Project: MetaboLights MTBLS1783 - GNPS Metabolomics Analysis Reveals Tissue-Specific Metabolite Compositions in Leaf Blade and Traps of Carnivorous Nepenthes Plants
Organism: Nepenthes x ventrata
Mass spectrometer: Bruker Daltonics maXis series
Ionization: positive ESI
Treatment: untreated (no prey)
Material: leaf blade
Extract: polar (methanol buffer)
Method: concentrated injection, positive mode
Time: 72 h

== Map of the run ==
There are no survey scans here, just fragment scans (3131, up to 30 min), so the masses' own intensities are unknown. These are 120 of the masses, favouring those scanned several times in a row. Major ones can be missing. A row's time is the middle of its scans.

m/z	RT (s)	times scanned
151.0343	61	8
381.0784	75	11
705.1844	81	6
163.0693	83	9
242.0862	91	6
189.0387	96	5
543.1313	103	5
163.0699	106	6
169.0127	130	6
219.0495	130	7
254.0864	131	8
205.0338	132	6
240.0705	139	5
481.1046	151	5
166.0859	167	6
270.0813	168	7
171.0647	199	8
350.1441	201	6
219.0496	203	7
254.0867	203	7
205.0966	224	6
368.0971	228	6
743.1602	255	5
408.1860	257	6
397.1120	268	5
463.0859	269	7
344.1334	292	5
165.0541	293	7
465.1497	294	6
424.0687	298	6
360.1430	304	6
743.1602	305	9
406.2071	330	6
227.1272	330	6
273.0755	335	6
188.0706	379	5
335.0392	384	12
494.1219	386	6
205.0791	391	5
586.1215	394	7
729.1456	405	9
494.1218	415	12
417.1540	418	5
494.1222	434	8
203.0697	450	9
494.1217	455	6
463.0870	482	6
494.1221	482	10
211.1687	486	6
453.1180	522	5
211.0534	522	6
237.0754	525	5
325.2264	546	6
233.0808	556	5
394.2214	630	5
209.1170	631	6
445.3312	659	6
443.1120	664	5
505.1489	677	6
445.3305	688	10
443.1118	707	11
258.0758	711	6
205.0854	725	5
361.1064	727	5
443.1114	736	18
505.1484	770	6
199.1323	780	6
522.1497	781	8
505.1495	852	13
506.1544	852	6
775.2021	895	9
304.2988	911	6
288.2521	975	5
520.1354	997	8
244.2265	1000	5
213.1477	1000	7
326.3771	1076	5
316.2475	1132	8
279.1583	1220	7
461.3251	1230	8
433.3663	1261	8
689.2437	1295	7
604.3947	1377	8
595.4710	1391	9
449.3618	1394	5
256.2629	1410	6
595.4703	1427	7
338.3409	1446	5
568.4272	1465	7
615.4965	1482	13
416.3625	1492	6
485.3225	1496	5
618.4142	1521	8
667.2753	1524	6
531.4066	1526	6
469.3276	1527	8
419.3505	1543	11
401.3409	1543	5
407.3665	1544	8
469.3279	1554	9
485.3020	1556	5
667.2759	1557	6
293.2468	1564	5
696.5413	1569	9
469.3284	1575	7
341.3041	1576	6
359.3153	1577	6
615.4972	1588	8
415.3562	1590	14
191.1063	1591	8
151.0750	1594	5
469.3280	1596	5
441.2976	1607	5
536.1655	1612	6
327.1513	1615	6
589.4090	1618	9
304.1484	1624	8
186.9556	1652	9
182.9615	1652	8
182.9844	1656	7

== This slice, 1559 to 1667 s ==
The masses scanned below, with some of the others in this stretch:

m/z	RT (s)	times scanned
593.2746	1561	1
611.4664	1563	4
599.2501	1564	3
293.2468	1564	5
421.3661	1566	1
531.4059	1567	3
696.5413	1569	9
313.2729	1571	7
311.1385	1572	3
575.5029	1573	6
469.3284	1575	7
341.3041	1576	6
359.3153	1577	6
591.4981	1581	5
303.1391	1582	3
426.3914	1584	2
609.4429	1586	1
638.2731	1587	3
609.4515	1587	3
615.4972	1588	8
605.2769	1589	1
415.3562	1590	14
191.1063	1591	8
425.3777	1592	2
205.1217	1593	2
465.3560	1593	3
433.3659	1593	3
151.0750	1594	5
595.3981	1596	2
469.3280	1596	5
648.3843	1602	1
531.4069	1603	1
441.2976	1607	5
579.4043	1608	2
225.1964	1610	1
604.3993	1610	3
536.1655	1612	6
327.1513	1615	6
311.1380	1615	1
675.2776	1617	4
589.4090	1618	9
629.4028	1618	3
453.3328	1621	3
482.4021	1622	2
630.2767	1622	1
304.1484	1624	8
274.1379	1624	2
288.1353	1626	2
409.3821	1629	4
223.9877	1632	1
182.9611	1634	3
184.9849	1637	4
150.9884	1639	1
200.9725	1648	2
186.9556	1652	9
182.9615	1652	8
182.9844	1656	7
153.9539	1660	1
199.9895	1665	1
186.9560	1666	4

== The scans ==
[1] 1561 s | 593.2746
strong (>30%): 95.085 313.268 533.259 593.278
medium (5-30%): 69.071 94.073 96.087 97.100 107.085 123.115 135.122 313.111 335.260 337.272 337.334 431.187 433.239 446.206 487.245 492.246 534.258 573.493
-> Fragments with one fitting formula: 107.085 C8H11+, 97.100 C7H13+, 95.085 C7H11+.

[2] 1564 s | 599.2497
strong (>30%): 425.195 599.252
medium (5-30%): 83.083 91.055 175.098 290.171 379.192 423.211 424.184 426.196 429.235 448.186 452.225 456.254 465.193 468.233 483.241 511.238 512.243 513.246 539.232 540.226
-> Not annotated.

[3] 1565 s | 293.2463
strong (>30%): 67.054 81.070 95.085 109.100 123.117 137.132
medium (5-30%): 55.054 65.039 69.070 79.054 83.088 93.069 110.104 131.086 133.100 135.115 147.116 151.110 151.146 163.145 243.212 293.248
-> A weak lead: FA 18:3 methyl ester, C19H32O2, [M+H]+. Estimated probability 0.57.
Peak formulas, by exact mass:
  55.054 C4H7+
  65.039 C5H5+
  67.054 C5H7+
  69.070 C5H9+
  79.054 C6H7+
  81.070 C6H9+
  93.069 C7H9+
  95.085 C7H11+
  109.100 C8H13+
  123.117 C9H15+
  131.086 C10H11+
  133.100 C10H13+
  137.132 C10H17+
  147.116 C11H15+
  293.248 precursor

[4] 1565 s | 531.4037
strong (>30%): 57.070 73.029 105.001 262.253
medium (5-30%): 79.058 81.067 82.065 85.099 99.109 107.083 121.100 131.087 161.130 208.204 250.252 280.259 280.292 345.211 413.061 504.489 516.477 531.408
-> Ion formula probably C33H55O5+. Some main peaks are unassigned, so the spectrum may be mixed.

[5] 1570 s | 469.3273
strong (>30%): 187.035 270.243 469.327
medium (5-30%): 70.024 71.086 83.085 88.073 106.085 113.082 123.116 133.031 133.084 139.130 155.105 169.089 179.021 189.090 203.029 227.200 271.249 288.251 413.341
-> Ion formula probably C28H46NaO4+. Another ion of the same compound would help confirm this.

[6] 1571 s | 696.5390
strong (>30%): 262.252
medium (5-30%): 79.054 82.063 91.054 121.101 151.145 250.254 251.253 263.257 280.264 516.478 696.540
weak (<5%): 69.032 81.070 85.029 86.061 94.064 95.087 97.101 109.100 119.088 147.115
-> C40H74NO8+; most likely C40H73NO8 as [M+H]+. No structure assigned. Estimated probability 0.79. Likely class: Sphingolipids. A better scan would help confirm this.
Peak formulas, by exact mass:
  79.054 C6H7+
  81.070 C6H9+
  85.029 C4H5O2+
  91.054 C7H7+
  94.064 C6H8N+
  121.101 C9H13+
  262.252 C18H32N+
  280.264 C18H34NO+
  516.478 C34H62NO2+
  696.540 precursor

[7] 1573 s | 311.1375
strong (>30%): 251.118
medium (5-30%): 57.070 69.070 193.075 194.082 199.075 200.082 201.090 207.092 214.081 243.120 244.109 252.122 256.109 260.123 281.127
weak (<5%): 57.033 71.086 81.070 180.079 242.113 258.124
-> [M+H]+ of C18H18N2O3; a weak lead is Orantinib, Cc1[nH]c(C=C2C(O)=Nc3ccccc32)c(C)c1CCC(=O)O or something close to it. Estimated probability 0.61.
Peak formulas, by exact mass:
  57.033 C3H5O+
  57.070 C4H9+
  69.070 C5H9+
  71.086 C5H11+
  81.070 C6H9+
  193.075 C13H9N2+
  199.075 C13H11O2+
  201.090 C13H13O2+
  207.092 C14H11N2+
  244.109 C15H16O3+•
  251.118 C16H15N2O+ loss of C2H4O2
  281.127 C17H17N2O2+ loss of CH2O
Possible structures for C18H18N2O3 [M+H]+ (probability):
  Orantinib, Cc1[nH]c(C=C2C(O)=Nc3ccccc32)c(C)c1CCC(=O)O: 0.48
  not listed: 0.52

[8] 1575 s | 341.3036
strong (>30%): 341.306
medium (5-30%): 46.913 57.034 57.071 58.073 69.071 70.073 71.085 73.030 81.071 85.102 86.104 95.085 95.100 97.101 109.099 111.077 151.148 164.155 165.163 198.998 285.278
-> A weak lead: MG 18:0, C21H42O4, [M+H-H2O]+.

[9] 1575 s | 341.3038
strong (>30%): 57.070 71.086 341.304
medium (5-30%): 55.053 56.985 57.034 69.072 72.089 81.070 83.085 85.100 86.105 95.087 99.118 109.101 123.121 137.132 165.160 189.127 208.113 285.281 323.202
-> Composition C21H41O3+; not identified further. A better scan would help confirm this. Estimated probability 0.98.
Peak formulas, by exact mass:
  57.070 C4H9+
  71.086 C5H11+
  81.070 C6H9+
  83.085 C6H11+
  85.100 C6H13+
  109.101 C8H13+
  137.132 C10H17+
  341.304 precursor

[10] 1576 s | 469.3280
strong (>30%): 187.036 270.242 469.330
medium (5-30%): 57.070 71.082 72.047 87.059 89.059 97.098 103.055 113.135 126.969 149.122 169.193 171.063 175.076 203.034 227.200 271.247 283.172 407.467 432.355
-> Ion formula probably C28H46NaO4+. Another ion of the same compound would help confirm this. Some main peaks are unassigned, so the spectrum may be mixed.

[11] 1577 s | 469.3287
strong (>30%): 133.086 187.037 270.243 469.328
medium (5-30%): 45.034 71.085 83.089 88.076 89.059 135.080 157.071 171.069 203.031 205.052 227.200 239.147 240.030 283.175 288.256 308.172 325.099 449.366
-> Ion formula probably C28H46NaO4+. Another ion of the same compound would help confirm this.

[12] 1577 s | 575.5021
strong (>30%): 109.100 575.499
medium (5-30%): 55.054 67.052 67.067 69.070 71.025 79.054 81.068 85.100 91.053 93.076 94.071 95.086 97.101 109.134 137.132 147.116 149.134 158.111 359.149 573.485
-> Composition C37H67O4+; not identified further.

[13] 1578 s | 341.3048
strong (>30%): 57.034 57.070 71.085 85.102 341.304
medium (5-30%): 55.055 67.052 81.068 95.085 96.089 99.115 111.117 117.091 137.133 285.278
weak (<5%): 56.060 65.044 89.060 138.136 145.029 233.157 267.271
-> Likely the lipid MG 18:0 (C21H42O4, [M+H-H2O]+). Estimated probability 0.76.
Peak formulas, by exact mass:
  55.055 C4H7+
  57.034 C3H5O+
  57.070 C4H9+
  71.085 C5H11+
  95.085 C7H11+
  111.117 C8H15+
  117.091 C6H13O2+
  137.133 C10H17+
  285.278 C18H37O2+ loss of C3H4O
  341.304 precursor

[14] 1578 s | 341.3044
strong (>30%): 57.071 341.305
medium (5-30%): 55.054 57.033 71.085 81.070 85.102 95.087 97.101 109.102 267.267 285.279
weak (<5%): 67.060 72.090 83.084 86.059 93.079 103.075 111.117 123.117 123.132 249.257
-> Likely the lipid MG 18:0 (C21H42O4, [M+H-H2O]+). Estimated probability 0.77.
Peak formulas, by exact mass:
  55.054 C4H7+
  57.033 C3H5O+
  57.071 C4H9+
  71.085 C5H11+
  81.070 C6H9+
  83.084 C6H11+
  97.101 C7H13+
  103.075 C5H11O2+
  109.102 C8H13+
  111.117 C8H15+
  123.117 C9H15+
  249.257 C18H33+ loss of C3H8O3
  267.267 C18H35O+ loss of C3H6O2
  285.279 C18H37O2+ loss of C3H4O
  341.305 precursor

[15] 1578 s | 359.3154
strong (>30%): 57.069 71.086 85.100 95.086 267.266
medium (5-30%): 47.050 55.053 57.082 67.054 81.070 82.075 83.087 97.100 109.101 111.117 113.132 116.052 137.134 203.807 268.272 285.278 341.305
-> Appears at about the same time as scan 13, and the two masses fit one molecule, C21H42O4, as [M+H-H2O]+ there and [M+H]+ here. A weak lead: MG 18:0, C21H42O4, [M+H]+. Estimated probability 0.69.
Peak formulas, by exact mass:
  47.050 C2H7O+
  57.069 C4H9+
  67.054 C5H7+
  71.086 C5H11+
  81.070 C6H9+
  95.086 C7H11+
  109.101 C8H13+
  111.117 C8H15+
  113.132 C8H17+
  267.266 C18H35O+ loss of C3H8O3
  285.278 C18H37O2+ loss of C3H6O2
  341.305 C21H41O3+ loss of H2O

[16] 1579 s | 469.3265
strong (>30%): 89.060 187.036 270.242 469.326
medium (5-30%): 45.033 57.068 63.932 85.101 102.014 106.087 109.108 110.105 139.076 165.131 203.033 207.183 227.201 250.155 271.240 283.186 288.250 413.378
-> Fragments with one fitting formula: 139.076 C8H11O2+, 106.087 C4H12NO2+, 89.060 C4H9O2+, 85.101 C6H13+, 45.033 C2H5O+. Often a marker: 89.060 (polyethylene glycol unit); isomers are possible.

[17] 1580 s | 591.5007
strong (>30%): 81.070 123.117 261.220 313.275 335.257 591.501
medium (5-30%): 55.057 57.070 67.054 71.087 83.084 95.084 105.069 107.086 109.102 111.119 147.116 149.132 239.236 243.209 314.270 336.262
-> Fragments with one fitting formula: 149.132 C11H17+, 147.116 C11H15+, 123.117 C9H15+, 107.086 C8H11+, 105.069 C8H9+, 81.070 C6H9+, 67.054 C5H7+, 57.070 C4H9+.

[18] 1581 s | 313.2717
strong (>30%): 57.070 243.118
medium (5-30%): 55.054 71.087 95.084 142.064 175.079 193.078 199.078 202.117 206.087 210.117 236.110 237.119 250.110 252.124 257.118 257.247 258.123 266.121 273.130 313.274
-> Composition C19H37O3+; not identified further. A better scan would help confirm this. Some main peaks are unassigned, so the spectrum may be mixed.

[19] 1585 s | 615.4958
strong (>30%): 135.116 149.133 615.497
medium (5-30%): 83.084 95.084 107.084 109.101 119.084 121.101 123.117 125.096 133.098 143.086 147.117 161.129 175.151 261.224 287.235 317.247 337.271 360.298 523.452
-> Ion formula probably C39H67O5+.

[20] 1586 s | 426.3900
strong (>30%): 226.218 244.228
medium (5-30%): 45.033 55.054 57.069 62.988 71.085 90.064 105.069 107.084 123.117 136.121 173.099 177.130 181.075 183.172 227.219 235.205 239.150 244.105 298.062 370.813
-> Ion formula probably C26H52NO3+. A better scan would help confirm this.

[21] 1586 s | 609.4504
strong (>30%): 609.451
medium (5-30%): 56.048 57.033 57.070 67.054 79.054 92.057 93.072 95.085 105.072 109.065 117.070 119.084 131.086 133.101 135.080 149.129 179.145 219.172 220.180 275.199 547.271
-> Ion formula probably C39H61O5+. A better scan would help confirm this.

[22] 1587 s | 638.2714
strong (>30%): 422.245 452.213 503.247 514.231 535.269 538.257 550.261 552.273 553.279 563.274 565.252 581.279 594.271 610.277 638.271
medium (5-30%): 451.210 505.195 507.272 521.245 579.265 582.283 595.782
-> Losses from the precursor: CO to 610.277, C3H2O3 to 552.273.

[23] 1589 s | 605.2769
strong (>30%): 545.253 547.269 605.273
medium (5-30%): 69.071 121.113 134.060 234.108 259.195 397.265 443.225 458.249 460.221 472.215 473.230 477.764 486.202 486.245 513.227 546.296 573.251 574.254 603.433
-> Losses from the precursor: CH4O to 573.251, C6H10O5 to 443.225.

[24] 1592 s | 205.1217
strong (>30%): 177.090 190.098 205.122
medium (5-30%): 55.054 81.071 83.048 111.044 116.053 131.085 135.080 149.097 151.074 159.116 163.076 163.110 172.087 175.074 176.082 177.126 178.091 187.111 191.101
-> Composition C13H17O2+; not identified further. Estimated probability 1.00.
Peak formulas, by exact mass:
  55.054 C4H7+
  83.048 C5H7O+
  111.044 C6H7O2+ loss of C7H10
  131.085 C10H11+ loss of C3H6O2
  135.080 C9H11O+ loss of C4H6O
  149.097 C10H13O+ loss of C3H4O
  151.074 C9H11O2+ loss of C4H6
  159.116 C12H15+ loss of CH2O2
  172.087 C12H12O+•
  175.074 C11H11O2+ loss of C2H6
  176.082 C11H12O2+•
  177.090 C11H13O2+ loss of C2H4
  177.126 C12H17O+ loss of CO
  187.111 C13H15O+ loss of H2O
  190.098 C12H14O2+•
  205.122 precursor

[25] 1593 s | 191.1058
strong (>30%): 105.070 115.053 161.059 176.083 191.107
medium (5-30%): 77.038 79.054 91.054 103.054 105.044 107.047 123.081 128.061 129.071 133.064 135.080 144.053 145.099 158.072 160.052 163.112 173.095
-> Composition C12H15O2+; not identified further. Estimated probability 0.99.
Peak formulas, by exact mass:
  77.038 C6H5+
  79.054 C6H7+
  91.054 C7H7+
  103.054 C8H7+ loss of C4H8O2
  105.070 C8H9+ loss of C4H6O2
  115.053 C9H7+ loss of C3H8O2
  123.081 C8H11O+ loss of C4H4O
  128.061 C10H8+•
  133.064 C9H9O+ loss of C3H6O
  135.080 C9H11O+ loss of C3H4O
  158.072 C11H10O+•
  161.059 C10H9O2+ loss of C2H6
  163.112 C11H15O+ loss of CO
  173.095 C12H13O+ loss of H2O
  176.083 C11H12O2+•
  191.107 precursor

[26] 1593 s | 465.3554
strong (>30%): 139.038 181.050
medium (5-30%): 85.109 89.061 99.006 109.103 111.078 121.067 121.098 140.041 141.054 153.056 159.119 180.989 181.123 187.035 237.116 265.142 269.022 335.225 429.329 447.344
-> Composition C28H49O5+; not identified further. Estimated probability 0.99.
Peak formulas, by exact mass:
  139.038 C7H7O3+
  141.054 C7H9O3+
  181.050 C9H9O4+
  265.142 C15H21O4+
  447.344 C28H47O4+ loss of H2O

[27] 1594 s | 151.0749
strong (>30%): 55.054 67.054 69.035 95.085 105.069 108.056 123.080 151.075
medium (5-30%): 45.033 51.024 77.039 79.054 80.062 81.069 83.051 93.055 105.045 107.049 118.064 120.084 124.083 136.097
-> Composition C9H11O2+; not identified further. Estimated probability 1.00.
Peak formulas, by exact mass:
  45.033 C2H5O+
  55.054 C4H7+ loss of C5H4O2
  67.054 C5H7+ loss of C4H4O2
  77.039 C6H5+ loss of C3H6O2
  79.054 C6H7+ loss of C3H4O2
  81.069 C6H9+ loss of C3H2O2
  95.085 C7H11+ loss of C2O2
  105.069 C8H9+ loss of CH2O2
  107.049 C7H7O+ loss of C2H4O
  108.056 C7H8O+•
  123.080 C8H11O+ loss of CO
  151.075 precursor

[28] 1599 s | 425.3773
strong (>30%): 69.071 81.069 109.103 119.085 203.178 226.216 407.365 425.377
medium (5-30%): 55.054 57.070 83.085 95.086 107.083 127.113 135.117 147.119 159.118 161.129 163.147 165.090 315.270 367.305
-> Composition C30H49O+; not identified further.

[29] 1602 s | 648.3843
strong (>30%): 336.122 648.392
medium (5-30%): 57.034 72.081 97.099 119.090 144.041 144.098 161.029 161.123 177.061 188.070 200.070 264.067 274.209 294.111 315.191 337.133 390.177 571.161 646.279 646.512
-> Fragments with one fitting formula: 72.081 C4H10N+, 57.034 C3H5O+.

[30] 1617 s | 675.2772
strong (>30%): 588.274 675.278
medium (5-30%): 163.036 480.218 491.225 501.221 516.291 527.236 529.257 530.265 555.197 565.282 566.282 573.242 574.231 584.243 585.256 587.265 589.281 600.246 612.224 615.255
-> Losses from the precursor: C2H4O2 to 615.255, C2H5NO2 to 600.246.

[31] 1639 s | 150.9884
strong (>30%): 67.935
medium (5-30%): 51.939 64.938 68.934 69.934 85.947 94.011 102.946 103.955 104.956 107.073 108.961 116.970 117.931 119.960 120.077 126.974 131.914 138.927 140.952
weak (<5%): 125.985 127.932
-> Reads as inorganic or metal-containing ion. Estimated probability 0.65.

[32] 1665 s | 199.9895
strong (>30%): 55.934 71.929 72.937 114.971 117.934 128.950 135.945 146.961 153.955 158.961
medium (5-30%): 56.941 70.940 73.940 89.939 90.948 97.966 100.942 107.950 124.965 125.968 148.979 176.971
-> Reads as inorganic or metal-containing ion. Estimated probability 0.65.

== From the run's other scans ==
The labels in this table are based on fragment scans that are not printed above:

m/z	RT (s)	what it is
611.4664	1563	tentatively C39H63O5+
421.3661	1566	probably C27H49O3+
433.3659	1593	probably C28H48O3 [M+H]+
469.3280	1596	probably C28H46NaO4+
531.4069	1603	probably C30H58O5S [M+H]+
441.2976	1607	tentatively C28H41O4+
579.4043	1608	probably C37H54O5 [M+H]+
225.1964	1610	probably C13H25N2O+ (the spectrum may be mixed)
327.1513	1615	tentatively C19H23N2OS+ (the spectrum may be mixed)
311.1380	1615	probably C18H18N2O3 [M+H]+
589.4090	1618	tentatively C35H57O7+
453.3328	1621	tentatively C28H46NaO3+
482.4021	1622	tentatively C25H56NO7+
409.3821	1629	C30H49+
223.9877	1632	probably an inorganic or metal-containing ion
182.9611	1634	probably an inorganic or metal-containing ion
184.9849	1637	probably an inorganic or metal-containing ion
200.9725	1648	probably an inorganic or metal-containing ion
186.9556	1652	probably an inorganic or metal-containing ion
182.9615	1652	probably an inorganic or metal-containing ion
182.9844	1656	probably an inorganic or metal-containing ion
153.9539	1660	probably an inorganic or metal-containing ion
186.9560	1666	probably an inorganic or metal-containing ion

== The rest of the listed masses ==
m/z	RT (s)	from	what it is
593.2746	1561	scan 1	unlabelled
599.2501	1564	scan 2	unlabelled
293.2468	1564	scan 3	tentatively FA 18:3 methyl ester, C19H32O2 [M+H]+
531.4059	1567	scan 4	tentatively C33H55O5+ (the spectrum may be mixed)
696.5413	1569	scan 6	probably C40H73NO8 [M+H]+
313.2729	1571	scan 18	probably C19H37O3+ (the spectrum may be mixed)
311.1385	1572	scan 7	tentatively Orantinib or an isomer, C18H18N2O3 [M+H]+
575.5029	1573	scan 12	probably C37H67O4+
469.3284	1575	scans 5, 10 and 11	tentatively C28H46NaO4+
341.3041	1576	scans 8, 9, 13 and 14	likely MG 18:0, C21H42O4 [M+H-H2O]+
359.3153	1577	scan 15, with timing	probably [M+H]+ of the molecule that gives 341.3041 (likely MG 18:0)
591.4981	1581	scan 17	unlabelled
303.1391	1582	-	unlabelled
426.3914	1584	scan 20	tentatively C26H52NO3+
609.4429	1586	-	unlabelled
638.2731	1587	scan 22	unlabelled
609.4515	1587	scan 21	tentatively C39H61O5+
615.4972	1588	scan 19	tentatively C39H67O5+
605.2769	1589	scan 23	unlabelled
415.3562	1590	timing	probably [M+H-H2O]+ of the molecule that gives 433.3659 (C28H48O3)
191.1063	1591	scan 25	C12H15O2+
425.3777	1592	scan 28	probably C30H49O+
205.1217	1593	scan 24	C13H17O2+
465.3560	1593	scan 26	C28H49O5+
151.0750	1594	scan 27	C9H11O2+
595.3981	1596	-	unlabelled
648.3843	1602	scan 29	unlabelled
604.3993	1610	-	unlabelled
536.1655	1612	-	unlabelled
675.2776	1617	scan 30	unlabelled
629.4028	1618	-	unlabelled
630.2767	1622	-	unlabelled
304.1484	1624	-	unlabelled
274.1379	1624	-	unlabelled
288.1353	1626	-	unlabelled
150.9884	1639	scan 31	probably an inorganic or metal-containing ion
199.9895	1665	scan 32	probably an inorganic or metal-containing ion

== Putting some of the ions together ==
- At 1576 s, 2 masses probably come from one molecule, likely MG 18:0 (C21H42O4): 341.3041 [M+H-H2O]+ and 359.3153 [M+H]+.
- At 1593 s, 2 masses probably come from one molecule, C28H48O3: 433.3659 [M+H]+ and 415.3562 [M+H-H2O]+.